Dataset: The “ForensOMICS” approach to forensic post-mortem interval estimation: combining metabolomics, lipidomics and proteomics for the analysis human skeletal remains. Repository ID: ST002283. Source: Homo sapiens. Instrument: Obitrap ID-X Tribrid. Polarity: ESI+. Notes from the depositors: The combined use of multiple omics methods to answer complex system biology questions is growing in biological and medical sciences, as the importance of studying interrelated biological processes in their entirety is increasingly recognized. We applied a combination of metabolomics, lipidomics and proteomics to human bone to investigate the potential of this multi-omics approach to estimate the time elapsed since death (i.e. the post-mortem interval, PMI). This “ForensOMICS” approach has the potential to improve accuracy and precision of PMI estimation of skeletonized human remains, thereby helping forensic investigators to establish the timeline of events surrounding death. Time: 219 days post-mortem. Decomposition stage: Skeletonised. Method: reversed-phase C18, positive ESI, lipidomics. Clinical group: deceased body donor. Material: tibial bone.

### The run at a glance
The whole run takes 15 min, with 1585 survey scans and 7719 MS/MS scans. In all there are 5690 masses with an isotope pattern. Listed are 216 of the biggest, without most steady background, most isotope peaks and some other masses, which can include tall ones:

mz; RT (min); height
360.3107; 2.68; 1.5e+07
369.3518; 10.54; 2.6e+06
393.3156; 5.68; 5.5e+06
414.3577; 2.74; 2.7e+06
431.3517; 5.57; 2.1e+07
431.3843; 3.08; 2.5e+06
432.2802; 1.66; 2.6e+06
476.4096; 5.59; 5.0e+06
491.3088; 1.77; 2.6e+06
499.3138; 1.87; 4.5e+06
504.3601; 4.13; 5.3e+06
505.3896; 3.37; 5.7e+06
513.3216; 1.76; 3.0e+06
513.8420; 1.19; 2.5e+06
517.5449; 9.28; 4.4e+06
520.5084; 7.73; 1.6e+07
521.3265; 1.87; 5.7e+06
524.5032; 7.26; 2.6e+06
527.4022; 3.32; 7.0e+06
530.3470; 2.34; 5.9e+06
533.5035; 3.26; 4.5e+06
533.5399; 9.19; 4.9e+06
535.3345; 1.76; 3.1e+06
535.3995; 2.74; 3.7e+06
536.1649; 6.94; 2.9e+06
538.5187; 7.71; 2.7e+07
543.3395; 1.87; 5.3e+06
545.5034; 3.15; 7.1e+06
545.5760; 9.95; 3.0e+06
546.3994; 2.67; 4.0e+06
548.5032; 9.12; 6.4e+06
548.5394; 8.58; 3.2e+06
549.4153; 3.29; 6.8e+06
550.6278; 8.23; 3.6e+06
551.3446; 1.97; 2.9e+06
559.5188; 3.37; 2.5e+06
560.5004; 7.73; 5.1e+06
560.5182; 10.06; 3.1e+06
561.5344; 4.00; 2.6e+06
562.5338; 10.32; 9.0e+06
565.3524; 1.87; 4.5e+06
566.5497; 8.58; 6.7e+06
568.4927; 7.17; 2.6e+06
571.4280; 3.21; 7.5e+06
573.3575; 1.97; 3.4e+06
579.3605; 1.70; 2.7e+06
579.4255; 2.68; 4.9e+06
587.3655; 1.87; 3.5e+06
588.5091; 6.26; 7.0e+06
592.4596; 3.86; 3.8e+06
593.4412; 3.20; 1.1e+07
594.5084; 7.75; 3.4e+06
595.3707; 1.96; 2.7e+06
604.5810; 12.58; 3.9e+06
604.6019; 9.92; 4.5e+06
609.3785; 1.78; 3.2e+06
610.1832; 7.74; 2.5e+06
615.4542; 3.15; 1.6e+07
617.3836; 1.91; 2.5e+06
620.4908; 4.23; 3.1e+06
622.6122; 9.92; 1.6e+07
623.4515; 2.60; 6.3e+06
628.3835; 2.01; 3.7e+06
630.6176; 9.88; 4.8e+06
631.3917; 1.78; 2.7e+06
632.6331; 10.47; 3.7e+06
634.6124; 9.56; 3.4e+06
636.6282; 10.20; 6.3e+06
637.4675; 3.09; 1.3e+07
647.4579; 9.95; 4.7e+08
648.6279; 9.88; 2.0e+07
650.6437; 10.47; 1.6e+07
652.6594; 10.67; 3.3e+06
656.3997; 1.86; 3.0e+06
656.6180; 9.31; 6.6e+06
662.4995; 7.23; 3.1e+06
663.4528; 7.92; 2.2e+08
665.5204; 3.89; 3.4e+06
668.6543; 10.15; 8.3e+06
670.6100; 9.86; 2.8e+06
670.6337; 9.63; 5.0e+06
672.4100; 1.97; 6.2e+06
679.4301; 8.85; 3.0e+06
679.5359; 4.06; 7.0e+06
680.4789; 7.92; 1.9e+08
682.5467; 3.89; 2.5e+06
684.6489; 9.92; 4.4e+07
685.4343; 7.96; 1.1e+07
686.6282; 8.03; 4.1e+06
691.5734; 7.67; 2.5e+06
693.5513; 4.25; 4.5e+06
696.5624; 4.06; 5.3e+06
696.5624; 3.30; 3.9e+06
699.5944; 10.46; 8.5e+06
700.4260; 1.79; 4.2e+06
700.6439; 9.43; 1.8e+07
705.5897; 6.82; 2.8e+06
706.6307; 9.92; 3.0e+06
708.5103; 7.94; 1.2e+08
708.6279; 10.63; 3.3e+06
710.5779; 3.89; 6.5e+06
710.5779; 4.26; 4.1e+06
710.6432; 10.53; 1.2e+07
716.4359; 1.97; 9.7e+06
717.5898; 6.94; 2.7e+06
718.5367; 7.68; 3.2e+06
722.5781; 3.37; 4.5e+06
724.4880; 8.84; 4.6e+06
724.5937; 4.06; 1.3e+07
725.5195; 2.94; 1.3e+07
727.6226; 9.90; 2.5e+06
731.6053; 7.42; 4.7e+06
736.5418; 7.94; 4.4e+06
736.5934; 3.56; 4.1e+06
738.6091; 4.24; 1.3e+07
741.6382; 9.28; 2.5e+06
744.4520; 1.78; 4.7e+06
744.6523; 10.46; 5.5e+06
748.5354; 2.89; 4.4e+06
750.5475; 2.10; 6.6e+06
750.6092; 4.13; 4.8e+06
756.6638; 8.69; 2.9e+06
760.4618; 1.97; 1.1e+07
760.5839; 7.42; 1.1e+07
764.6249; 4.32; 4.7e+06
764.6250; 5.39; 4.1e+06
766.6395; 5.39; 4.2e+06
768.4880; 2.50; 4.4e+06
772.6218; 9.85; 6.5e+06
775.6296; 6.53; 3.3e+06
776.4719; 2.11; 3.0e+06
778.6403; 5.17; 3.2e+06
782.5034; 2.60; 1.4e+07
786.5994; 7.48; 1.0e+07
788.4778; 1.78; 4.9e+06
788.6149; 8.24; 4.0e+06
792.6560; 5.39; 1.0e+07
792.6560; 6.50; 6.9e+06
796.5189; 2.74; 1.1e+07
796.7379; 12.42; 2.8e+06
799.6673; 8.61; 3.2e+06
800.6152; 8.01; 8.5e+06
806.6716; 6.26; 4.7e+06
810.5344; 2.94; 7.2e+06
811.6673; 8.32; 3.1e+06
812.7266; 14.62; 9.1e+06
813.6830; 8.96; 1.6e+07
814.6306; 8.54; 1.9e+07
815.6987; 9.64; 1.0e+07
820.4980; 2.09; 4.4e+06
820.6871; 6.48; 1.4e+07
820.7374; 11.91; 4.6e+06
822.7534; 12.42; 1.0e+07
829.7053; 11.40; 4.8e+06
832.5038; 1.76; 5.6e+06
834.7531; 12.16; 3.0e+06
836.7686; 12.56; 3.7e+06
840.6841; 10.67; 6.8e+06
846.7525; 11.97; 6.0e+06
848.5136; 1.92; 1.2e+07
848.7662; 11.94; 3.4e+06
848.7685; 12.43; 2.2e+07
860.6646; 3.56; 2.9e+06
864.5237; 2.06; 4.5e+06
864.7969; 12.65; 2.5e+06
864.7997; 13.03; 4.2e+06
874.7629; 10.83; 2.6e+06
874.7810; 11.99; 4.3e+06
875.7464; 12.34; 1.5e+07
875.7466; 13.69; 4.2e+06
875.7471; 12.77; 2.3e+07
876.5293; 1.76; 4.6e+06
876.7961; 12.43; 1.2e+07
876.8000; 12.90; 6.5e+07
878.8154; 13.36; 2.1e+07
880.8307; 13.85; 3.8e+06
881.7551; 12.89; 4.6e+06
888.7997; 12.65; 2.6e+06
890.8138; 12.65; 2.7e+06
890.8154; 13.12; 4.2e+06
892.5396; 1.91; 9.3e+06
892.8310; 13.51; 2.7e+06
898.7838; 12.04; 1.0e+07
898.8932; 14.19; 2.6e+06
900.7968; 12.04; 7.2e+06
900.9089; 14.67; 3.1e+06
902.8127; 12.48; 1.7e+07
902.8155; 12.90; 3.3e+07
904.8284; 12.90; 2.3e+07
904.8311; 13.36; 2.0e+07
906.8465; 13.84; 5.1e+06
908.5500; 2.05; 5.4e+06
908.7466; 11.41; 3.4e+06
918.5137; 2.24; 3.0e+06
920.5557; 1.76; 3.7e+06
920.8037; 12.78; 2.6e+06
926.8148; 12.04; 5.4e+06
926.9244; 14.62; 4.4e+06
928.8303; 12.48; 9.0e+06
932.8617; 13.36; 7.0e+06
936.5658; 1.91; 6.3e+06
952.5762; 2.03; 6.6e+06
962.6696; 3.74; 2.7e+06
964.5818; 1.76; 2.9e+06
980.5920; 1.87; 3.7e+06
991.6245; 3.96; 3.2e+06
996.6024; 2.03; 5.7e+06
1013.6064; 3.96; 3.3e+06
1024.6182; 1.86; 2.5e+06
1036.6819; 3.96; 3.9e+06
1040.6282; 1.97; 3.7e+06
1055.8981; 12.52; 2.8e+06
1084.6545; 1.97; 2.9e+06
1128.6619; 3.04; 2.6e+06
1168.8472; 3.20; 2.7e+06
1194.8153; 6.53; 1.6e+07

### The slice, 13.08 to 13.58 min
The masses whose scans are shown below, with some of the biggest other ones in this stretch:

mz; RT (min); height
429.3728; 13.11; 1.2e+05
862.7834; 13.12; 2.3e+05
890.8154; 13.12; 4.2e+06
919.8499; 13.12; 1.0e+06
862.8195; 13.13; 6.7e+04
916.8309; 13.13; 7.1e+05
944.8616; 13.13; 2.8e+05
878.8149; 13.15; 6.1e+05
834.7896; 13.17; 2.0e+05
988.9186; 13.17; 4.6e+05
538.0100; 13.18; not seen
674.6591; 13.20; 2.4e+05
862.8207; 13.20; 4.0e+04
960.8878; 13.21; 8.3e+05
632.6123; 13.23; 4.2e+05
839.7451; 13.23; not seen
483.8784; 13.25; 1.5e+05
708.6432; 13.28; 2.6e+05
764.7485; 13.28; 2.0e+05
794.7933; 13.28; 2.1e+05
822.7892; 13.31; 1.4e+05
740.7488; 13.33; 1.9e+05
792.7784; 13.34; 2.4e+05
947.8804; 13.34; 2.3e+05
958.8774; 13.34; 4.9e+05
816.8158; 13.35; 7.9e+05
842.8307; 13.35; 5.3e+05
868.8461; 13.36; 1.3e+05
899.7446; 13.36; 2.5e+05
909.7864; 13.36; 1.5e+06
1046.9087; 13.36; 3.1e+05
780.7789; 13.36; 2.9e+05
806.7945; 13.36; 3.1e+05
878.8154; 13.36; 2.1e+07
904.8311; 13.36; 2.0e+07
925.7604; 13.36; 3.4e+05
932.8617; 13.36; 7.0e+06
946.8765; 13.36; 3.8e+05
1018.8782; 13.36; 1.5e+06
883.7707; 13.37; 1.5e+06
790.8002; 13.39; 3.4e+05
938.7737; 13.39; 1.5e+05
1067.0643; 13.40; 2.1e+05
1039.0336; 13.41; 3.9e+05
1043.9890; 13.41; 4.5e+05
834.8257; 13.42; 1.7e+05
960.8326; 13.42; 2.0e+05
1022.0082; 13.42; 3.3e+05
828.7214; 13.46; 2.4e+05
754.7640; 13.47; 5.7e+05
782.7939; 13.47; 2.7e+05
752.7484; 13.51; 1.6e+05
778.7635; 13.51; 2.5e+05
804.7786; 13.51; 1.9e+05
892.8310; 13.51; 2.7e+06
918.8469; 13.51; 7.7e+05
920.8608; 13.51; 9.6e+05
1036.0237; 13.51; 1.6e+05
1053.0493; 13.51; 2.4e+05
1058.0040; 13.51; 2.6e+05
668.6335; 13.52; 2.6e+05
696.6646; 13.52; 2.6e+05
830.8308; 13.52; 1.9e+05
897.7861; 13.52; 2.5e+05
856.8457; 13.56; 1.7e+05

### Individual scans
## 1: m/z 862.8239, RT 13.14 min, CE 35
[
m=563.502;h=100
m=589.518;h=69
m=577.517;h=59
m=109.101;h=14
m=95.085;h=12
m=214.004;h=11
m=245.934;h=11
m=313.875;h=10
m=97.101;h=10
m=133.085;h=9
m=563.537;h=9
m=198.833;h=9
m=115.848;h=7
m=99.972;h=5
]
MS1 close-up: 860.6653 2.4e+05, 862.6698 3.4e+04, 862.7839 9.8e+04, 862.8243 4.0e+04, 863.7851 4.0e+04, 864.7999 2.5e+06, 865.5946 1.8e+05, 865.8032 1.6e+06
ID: Tentative composition C55H108NO5+. The spectrum may be mixed.
Peak assignments: m/z 95.085 C7H11+; m/z 97.101 C7H13+; m/z 109.101 C8H13+; m/z 563.502 C36H67O4+; m/z 563.537 C37H71O3+; m/z 577.517 C37H69O4+

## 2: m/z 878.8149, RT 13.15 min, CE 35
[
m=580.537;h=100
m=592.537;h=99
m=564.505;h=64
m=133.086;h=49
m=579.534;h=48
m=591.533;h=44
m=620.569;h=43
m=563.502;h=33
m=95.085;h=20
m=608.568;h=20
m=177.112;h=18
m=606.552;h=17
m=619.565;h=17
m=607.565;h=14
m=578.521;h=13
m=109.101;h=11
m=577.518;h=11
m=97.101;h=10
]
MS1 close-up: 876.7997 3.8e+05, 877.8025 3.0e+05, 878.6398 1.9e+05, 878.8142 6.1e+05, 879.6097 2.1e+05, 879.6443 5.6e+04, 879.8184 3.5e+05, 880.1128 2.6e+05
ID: Level 3: TG 52:1 | C55H104O6 | [M+NH4]+. Only the total of carbons and double bonds is known.
Peak assignments: m/z 95.085 C7H11+; m/z 97.101 C7H13+; m/z 109.101 C8H13+; m/z 563.502 C36H67O4+; m/z 577.518 C37H69O4+; m/z 579.534 C37H71O4+; m/z 591.533 C38H71O4+; m/z 607.565 C39H75O4+; m/z 619.565 C40H75O4+

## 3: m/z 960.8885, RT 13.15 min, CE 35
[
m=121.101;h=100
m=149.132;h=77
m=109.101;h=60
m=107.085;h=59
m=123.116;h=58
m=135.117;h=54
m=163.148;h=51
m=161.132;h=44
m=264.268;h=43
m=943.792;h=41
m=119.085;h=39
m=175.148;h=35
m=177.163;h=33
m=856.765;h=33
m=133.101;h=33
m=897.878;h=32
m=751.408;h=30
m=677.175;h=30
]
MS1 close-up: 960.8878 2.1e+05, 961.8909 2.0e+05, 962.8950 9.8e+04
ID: By mass alone: 161.132 C12H17+, 149.132 C11H17+, 135.117 C10H15+, 123.116 C9H15+, 121.101 C9H13+, 119.085 C9H11+, 109.101 C8H13+, 107.085 C8H11+. No formula scored well. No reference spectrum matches.

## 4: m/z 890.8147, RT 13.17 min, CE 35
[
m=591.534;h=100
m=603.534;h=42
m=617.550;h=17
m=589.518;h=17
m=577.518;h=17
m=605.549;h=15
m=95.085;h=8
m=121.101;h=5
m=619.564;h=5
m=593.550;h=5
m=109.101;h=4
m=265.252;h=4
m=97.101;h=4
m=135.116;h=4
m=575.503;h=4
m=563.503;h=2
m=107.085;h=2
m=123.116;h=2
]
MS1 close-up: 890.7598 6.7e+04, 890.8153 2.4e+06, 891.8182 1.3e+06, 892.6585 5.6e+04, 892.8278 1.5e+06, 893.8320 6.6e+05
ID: triacylglycerol; TG 53:2; C56H104O6; [M+NH4]+.
Peak assignments: m/z 95.085 C7H11+; m/z 109.101 C8H13+; m/z 121.101 C9H13+; m/z 265.252 C18H33O+; m/z 577.518 C37H69O4+; m/z 589.518 C38H69O4+; m/z 591.534 C38H71O4+; m/z 593.550 C38H73O4+; m/z 603.534 C39H71O4+; m/z 605.549 C39H73O4+; m/z 617.550 C40H73O4+; m/z 619.564 C40H75O4+

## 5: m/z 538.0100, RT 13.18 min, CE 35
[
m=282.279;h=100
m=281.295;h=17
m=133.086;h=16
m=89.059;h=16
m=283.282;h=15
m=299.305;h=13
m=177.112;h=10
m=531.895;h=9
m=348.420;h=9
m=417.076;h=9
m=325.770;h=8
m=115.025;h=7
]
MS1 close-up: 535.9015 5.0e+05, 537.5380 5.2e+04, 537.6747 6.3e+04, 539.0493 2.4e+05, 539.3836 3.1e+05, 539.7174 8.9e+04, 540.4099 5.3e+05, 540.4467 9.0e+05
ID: By mass alone: 89.059 C4H9O2+. No formula scored well. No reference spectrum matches.

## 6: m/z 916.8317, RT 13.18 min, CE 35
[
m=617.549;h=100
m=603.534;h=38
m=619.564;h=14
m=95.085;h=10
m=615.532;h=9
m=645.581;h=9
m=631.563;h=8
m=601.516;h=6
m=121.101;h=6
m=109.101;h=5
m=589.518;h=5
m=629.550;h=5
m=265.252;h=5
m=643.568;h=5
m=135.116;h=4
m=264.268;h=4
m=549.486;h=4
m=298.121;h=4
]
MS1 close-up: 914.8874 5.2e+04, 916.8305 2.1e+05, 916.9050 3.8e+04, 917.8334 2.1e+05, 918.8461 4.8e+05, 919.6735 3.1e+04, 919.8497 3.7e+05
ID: Lipid: TG 55:3 (C58H106O6, [M+NH4]+).
Peak assignments: m/z 95.085 C7H11+; m/z 109.101 C8H13+; m/z 121.101 C9H13+; m/z 135.116 C10H15+; m/z 265.252 C18H33O+; m/z 589.518 C38H69O4+; m/z 601.516 C39H69O4+; m/z 603.534 C39H71O4+; m/z 615.532 C40H71O4+; m/z 617.549 C40H73O4+; m/z 619.564 C40H75O4+; m/z 629.550 C41H73O4+; m/z 631.563 C41H75O4+; m/z 645.581 C42H77O4+

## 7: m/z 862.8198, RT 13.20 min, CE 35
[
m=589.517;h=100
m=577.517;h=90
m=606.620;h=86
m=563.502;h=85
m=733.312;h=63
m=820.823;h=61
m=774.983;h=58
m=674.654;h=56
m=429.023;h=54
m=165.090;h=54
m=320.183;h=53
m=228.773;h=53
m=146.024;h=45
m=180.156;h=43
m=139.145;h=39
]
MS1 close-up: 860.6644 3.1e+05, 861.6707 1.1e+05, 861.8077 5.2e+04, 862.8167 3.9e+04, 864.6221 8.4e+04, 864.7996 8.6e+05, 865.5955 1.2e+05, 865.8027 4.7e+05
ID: Tentative composition C55H108NO5+. This scan alone may not settle the call.

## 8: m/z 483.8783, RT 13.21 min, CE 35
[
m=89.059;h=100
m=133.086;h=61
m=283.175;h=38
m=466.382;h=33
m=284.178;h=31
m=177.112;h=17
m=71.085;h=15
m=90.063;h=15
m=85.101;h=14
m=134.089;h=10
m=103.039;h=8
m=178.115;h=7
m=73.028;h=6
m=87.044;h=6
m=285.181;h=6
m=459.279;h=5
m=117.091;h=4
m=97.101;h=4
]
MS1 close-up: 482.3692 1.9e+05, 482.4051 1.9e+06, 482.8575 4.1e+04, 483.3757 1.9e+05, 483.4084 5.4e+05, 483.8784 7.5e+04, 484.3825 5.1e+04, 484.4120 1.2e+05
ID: By mass alone: 103.039 C4H7O3+, 89.059 C4H9O2+, 87.044 C4H7O2+, 85.101 C6H13+, 73.028 C3H5O2+, 71.085 C5H11+. No formula scored well. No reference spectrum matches. The spectrum may be mixed.

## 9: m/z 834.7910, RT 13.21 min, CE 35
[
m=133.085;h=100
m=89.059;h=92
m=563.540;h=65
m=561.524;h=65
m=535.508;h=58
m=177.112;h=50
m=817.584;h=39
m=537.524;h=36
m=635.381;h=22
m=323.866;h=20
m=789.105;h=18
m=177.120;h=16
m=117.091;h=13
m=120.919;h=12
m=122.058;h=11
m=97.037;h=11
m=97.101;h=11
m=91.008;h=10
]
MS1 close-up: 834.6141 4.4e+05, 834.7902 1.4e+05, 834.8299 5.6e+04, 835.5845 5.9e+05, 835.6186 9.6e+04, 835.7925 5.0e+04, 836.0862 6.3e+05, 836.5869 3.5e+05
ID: Tentative composition C53H104NO5+. The spectrum may be mixed.
Peak assignments: m/z 97.101 C7H13+; m/z 117.091 C6H13O2+; m/z 535.508 C35H67O3+; m/z 537.524 C35H69O3+; m/z 561.524 C37H69O3+; m/z 563.540 C37H71O3+

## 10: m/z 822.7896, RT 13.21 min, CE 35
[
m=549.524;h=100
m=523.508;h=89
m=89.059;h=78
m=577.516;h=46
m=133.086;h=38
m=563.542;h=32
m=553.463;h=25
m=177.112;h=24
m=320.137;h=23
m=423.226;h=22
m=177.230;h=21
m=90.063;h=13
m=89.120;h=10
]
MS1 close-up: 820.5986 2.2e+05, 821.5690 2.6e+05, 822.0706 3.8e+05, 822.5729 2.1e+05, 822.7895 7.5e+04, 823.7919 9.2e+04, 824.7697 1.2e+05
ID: By mass alone: 89.059 C4H9O2+. No formula scored well. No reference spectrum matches. The spectrum may be mixed.

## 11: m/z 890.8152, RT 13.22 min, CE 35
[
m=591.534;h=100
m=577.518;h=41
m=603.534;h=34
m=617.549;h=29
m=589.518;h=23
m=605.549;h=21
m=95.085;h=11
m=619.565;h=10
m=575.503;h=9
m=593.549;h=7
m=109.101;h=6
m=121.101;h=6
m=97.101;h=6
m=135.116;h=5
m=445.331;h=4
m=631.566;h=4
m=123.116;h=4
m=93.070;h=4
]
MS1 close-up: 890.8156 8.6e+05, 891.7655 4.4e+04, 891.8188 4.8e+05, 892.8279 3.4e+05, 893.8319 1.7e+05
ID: Level 3: TG 53:2 | C56H104O6 | [M+NH4]+.
Peak assignments: m/z 95.085 C7H11+; m/z 97.101 C7H13+; m/z 109.101 C8H13+; m/z 121.101 C9H13+; m/z 135.116 C10H15+; m/z 445.331 C28H45O4+; m/z 575.503 C37H67O4+; m/z 577.518 C37H69O4+; m/z 589.518 C38H69O4+; m/z 591.534 C38H71O4+; m/z 593.549 C38H73O4+; m/z 603.534 C39H71O4+; m/z 605.549 C39H73O4+; m/z 617.549 C40H73O4+; m/z 619.565 C40H75O4+

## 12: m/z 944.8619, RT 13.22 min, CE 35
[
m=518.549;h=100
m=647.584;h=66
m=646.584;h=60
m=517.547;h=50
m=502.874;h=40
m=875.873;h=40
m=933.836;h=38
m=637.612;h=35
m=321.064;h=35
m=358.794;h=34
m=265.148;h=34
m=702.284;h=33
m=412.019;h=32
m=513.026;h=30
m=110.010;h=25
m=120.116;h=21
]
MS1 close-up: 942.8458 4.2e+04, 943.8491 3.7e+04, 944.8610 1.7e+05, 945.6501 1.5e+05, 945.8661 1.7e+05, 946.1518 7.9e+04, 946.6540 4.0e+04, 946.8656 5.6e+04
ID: Tentative composition C60H114NO6+. Some main peaks are unassigned, so the spectrum may be mixed.

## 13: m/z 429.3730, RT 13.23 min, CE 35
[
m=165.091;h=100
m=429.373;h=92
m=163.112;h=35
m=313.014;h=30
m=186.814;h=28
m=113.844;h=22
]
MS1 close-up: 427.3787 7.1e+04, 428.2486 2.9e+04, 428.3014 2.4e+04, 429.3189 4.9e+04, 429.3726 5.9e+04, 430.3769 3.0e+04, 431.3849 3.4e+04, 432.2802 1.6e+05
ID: Tentative composition C29H49O2+. This scan alone may not settle the call. Confidence 0.73.
Peak assignments: m/z 163.112 C11H15O+; m/z 165.091 C10H13O2+; m/z 429.373 C29H49O2+ (precursor)

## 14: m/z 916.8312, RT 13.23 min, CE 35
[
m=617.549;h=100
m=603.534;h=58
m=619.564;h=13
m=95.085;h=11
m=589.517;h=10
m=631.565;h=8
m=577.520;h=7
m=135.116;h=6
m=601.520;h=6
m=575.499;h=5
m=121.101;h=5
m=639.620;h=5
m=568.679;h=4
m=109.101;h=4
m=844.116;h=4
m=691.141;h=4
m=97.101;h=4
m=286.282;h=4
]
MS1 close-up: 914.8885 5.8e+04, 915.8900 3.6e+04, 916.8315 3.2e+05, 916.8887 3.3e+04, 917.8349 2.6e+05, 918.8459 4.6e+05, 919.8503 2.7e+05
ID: Lipid: TG 55:3 (C58H106O6, [M+NH4]+).
Peak assignments: m/z 95.085 C7H11+; m/z 97.101 C7H13+; m/z 109.101 C8H13+; m/z 121.101 C9H13+; m/z 135.116 C10H15+; m/z 589.517 C38H69O4+; m/z 603.534 C39H71O4+; m/z 617.549 C40H73O4+; m/z 619.564 C40H75O4+; m/z 631.565 C41H75O4+

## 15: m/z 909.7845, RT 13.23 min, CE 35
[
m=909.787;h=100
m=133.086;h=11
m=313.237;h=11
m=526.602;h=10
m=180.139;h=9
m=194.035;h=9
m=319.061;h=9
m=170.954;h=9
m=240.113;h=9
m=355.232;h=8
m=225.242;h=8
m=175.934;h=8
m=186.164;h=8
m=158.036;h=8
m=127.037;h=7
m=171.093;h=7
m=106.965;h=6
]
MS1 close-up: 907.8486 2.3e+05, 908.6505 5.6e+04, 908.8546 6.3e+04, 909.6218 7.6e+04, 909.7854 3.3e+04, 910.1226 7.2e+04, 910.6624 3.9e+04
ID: Ion formula C57H106NaO6+; adduct and structure open. This scan alone may not settle the call. The spectrum may be mixed.

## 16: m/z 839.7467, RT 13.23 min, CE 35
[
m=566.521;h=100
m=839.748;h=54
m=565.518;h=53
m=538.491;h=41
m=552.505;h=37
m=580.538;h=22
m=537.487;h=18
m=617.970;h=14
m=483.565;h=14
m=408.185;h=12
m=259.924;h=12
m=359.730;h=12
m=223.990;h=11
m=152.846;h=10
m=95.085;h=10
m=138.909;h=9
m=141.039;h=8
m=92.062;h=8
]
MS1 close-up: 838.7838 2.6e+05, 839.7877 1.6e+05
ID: Tentative composition C53H100NaO5+. Another ion of the same compound would help confirm this.

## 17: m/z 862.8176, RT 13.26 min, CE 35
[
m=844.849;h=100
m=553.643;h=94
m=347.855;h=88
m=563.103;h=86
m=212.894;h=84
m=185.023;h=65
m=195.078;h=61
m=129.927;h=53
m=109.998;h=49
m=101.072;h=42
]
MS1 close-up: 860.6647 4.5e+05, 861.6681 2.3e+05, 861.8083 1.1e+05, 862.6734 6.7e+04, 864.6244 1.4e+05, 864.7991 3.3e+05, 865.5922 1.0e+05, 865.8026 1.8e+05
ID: Tentative composition C55H108NO5+. This scan alone may not settle the call. Some main peaks are unassigned, so the spectrum may be mixed.

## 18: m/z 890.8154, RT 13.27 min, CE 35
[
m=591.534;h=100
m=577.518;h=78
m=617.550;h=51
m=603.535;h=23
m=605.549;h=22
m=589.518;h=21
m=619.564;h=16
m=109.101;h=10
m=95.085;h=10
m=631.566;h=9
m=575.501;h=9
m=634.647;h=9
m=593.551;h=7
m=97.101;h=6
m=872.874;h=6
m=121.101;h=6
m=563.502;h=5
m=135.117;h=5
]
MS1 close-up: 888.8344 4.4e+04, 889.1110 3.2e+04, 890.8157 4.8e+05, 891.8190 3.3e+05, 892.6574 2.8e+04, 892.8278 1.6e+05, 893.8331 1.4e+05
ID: triacylglycerol; TG 53:2; C56H104O6; [M+NH4]+. Sum composition; the individual chains are not resolved.
Peak assignments: m/z 95.085 C7H11+; m/z 97.101 C7H13+; m/z 109.101 C8H13+; m/z 121.101 C9H13+; m/z 135.117 C10H15+; m/z 563.502 C36H67O4+; m/z 575.501 C37H67O4+; m/z 577.518 C37H69O4+; m/z 589.518 C38H69O4+; m/z 591.534 C38H71O4+; m/z 603.535 C39H71O4+; m/z 605.549 C39H73O4+; m/z 617.550 C40H73O4+; m/z 619.564 C40H75O4+; m/z 631.566 C41H75O4+; m/z 634.647 C42H84NO2+

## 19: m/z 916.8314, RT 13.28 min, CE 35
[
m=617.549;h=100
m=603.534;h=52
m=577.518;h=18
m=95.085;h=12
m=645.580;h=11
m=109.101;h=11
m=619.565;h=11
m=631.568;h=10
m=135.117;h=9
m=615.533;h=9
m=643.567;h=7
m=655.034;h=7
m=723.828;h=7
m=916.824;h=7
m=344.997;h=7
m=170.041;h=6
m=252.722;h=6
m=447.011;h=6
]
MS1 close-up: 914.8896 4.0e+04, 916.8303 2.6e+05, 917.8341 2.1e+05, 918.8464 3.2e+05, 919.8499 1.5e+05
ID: triacylglycerol; TG 55:3; C58H106O6; [M+NH4]+.
Peak assignments: m/z 95.085 C7H11+; m/z 109.101 C8H13+; m/z 135.117 C10H15+; m/z 577.518 C37H69O4+; m/z 603.534 C39H71O4+; m/z 615.533 C40H71O4+; m/z 617.549 C40H73O4+; m/z 619.565 C40H75O4+; m/z 645.580 C42H77O4+; m/z 916.824 C58H110NO6+ (precursor)

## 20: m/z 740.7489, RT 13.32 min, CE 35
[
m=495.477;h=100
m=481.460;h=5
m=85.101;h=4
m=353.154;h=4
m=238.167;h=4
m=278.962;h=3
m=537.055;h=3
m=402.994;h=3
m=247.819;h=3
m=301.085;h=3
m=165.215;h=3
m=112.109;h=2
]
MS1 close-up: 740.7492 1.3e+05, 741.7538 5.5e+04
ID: Ranked ion formulas (unconfirmed): C47H98NO4+ 0.08. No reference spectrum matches.

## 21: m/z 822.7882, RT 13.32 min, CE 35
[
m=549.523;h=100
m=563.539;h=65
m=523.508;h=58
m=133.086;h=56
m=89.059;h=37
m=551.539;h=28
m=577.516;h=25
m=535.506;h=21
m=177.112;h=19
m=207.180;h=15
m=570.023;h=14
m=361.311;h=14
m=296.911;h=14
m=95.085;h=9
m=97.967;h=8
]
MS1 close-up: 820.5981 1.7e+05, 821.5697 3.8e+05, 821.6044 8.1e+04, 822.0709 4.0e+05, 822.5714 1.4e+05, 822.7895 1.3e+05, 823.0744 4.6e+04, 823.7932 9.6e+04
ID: Tentative composition C52H104NO5+. The spectrum may be mixed.
Peak assignments: m/z 95.085 C7H11+; m/z 523.508 C34H67O3+; m/z 535.506 C35H67O3+; m/z 549.523 C36H69O3+; m/z 551.539 C36H71O3+; m/z 563.539 C37H71O3+

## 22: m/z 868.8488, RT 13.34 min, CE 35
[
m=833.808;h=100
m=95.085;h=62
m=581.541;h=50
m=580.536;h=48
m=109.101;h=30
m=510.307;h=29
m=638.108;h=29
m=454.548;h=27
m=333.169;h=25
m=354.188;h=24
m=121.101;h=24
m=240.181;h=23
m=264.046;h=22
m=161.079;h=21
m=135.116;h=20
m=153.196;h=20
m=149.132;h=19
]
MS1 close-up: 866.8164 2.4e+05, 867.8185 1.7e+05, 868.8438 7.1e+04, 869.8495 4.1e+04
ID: By mass alone: 149.132 C11H17+, 135.116 C10H15+, 121.101 C9H13+, 109.101 C8H13+, 95.085 C7H11+. No formula scored well. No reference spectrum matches.

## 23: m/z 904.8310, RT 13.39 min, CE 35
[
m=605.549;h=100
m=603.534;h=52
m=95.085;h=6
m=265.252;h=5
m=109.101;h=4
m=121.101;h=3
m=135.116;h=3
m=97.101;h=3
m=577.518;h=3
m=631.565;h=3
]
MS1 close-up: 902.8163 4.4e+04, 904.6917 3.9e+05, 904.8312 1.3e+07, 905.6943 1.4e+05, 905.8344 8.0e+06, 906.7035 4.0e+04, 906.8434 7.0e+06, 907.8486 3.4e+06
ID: Elutes with scan 15, and together they fit one molecule, C57H106O6, as [M+Na]+ there and [M+NH4]+ here. triacylglycerol; TG 54:2; C57H106O6; [M+NH4]+.
Peak assignments: m/z 95.085 C7H11+; m/z 109.101 C8H13+; m/z 265.252 C18H33O+; m/z 603.534 C39H71O4+; m/z 605.549 C39H73O4+

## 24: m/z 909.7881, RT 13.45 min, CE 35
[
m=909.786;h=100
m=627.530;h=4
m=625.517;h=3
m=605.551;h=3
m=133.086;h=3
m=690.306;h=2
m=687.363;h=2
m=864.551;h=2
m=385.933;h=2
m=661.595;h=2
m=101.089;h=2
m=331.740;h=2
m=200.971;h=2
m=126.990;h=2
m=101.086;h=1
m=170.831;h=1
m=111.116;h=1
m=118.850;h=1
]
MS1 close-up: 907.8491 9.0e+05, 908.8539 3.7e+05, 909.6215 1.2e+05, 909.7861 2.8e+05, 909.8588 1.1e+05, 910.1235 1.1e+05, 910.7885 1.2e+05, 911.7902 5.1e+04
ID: Appears at about the same time as scan 23, and together they fit one molecule, C57H106O6, as [M+NH4]+ there and [M+Na]+ here. So this ion is probably C57H106NaO6+.

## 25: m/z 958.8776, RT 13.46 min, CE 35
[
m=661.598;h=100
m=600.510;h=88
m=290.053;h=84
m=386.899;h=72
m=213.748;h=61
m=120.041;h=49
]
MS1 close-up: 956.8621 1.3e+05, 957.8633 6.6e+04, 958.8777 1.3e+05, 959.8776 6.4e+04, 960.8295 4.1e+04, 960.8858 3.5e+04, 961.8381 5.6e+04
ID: Tentative composition C61H116NO6+. Confidence 0.80. Class: Glycerolipids.
Peak assignments: m/z 600.510 C39H68O4+•; m/z 661.598 C42H79NO4+•

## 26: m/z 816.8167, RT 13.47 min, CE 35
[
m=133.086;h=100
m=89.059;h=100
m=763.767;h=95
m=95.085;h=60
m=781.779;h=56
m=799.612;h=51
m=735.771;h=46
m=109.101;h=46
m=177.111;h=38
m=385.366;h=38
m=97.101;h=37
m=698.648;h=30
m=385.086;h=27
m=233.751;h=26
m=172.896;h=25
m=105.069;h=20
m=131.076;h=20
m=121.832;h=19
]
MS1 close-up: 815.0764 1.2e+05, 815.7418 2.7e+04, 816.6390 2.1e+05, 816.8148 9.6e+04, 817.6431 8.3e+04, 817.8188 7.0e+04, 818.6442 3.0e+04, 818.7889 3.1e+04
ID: Mass differences fit H2O + NH3 to 781.779. By mass alone: 109.101 C8H13+, 105.069 C8H9+, 97.101 C7H13+, 95.085 C7H11+, 89.059 C4H9O2+. No formula scored well. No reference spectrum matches. The spectrum may be mixed.

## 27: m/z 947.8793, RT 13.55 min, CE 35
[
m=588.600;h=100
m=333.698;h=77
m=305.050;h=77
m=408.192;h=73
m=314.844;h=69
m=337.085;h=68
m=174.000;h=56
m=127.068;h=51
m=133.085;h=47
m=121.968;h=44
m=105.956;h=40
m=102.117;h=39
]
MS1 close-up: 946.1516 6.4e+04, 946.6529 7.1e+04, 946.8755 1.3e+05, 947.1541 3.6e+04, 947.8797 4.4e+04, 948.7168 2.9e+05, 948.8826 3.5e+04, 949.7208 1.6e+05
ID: Tentative composition C60H116NO6+. The selected precursor is its M+1 isotope peak.

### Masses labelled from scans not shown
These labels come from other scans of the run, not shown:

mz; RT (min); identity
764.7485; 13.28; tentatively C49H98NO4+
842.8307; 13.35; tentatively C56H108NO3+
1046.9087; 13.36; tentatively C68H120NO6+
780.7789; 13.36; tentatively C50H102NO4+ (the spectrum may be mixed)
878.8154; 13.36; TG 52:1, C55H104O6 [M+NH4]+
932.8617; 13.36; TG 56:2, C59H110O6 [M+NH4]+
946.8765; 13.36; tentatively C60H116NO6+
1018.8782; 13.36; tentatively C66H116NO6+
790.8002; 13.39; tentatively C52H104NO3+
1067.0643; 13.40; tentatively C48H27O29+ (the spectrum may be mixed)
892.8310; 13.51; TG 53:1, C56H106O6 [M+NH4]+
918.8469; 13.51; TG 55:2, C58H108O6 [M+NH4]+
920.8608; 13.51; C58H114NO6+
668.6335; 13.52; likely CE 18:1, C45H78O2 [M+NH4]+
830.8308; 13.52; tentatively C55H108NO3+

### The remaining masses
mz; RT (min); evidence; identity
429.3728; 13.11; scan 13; tentatively C29H49O2+
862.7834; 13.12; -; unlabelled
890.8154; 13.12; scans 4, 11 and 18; TG 53:2, C56H104O6 [M+NH4]+
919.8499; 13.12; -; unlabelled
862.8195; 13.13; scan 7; tentatively C55H108NO5+
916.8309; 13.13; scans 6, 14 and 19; TG 55:3, C58H106O6 [M+NH4]+
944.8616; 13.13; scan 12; tentatively C60H114NO6+ (the spectrum may be mixed)
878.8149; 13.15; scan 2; TG 52:1, C55H104O6 [M+NH4]+
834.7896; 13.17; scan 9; tentatively C53H104NO5+ (the spectrum may be mixed)
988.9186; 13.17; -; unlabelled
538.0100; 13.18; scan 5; unlabelled
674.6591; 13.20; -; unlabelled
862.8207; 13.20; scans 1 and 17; tentatively C55H108NO5+ (the spectrum may be mixed)
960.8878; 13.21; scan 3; unlabelled
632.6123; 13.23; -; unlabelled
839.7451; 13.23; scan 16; tentatively C53H100NaO5+ (not in the survey scan, so doubtful)
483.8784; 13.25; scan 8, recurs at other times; unlabelled (perhaps background, or a peak's tail)
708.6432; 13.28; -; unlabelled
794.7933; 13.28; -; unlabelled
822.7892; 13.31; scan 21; tentatively C52H104NO5+ (the spectrum may be mixed)
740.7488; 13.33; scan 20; unlabelled
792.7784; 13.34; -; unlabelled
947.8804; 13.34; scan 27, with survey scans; probably an isotope peak of 946.8765
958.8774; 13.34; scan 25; tentatively C61H116NO6+
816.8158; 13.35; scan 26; unlabelled
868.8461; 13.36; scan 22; unlabelled
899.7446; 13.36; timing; probably [M+K]+ of the molecule that gives 878.8154 (TG 52:1)
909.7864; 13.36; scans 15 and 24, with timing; probably [M+Na]+ of the molecule that gives 904.8311 (TG 54:2)
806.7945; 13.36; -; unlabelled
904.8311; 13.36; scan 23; TG 54:2, C57H106O6 [M+NH4]+
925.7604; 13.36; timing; probably [M+K]+ of the molecule that gives 904.8311 (TG 54:2)
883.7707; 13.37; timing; probably [M+Na]+ of the molecule that gives 878.8154 (TG 52:1)
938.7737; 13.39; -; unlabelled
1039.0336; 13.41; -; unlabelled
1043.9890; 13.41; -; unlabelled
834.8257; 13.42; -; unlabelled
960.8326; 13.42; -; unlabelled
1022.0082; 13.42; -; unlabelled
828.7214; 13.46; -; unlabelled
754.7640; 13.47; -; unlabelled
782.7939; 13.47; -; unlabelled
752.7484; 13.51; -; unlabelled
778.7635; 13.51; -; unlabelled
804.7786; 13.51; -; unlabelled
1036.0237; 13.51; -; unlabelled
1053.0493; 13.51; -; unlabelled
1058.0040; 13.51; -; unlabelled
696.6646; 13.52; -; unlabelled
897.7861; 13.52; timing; probably [M+Na]+ of the molecule that gives 892.8310 (TG 53:1)
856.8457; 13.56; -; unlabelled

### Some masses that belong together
- At 13.36 min, 3 masses probably come from one molecule, TG 54:2 (C57H106O6): 904.8311 [M+NH4]+, 909.7864 [M+Na]+ and 925.7604 [M+K]+.
- At 13.36 min, 3 masses probably come from one molecule, TG 52:1 (C55H104O6): 878.8154 [M+NH4]+, 883.7707 [M+Na]+ and 899.7446 [M+K]+.
- At 13.51 min, 2 masses probably come from one molecule, TG 53:1 (C56H106O6): 892.8310 [M+NH4]+ and 897.7861 [M+Na]+.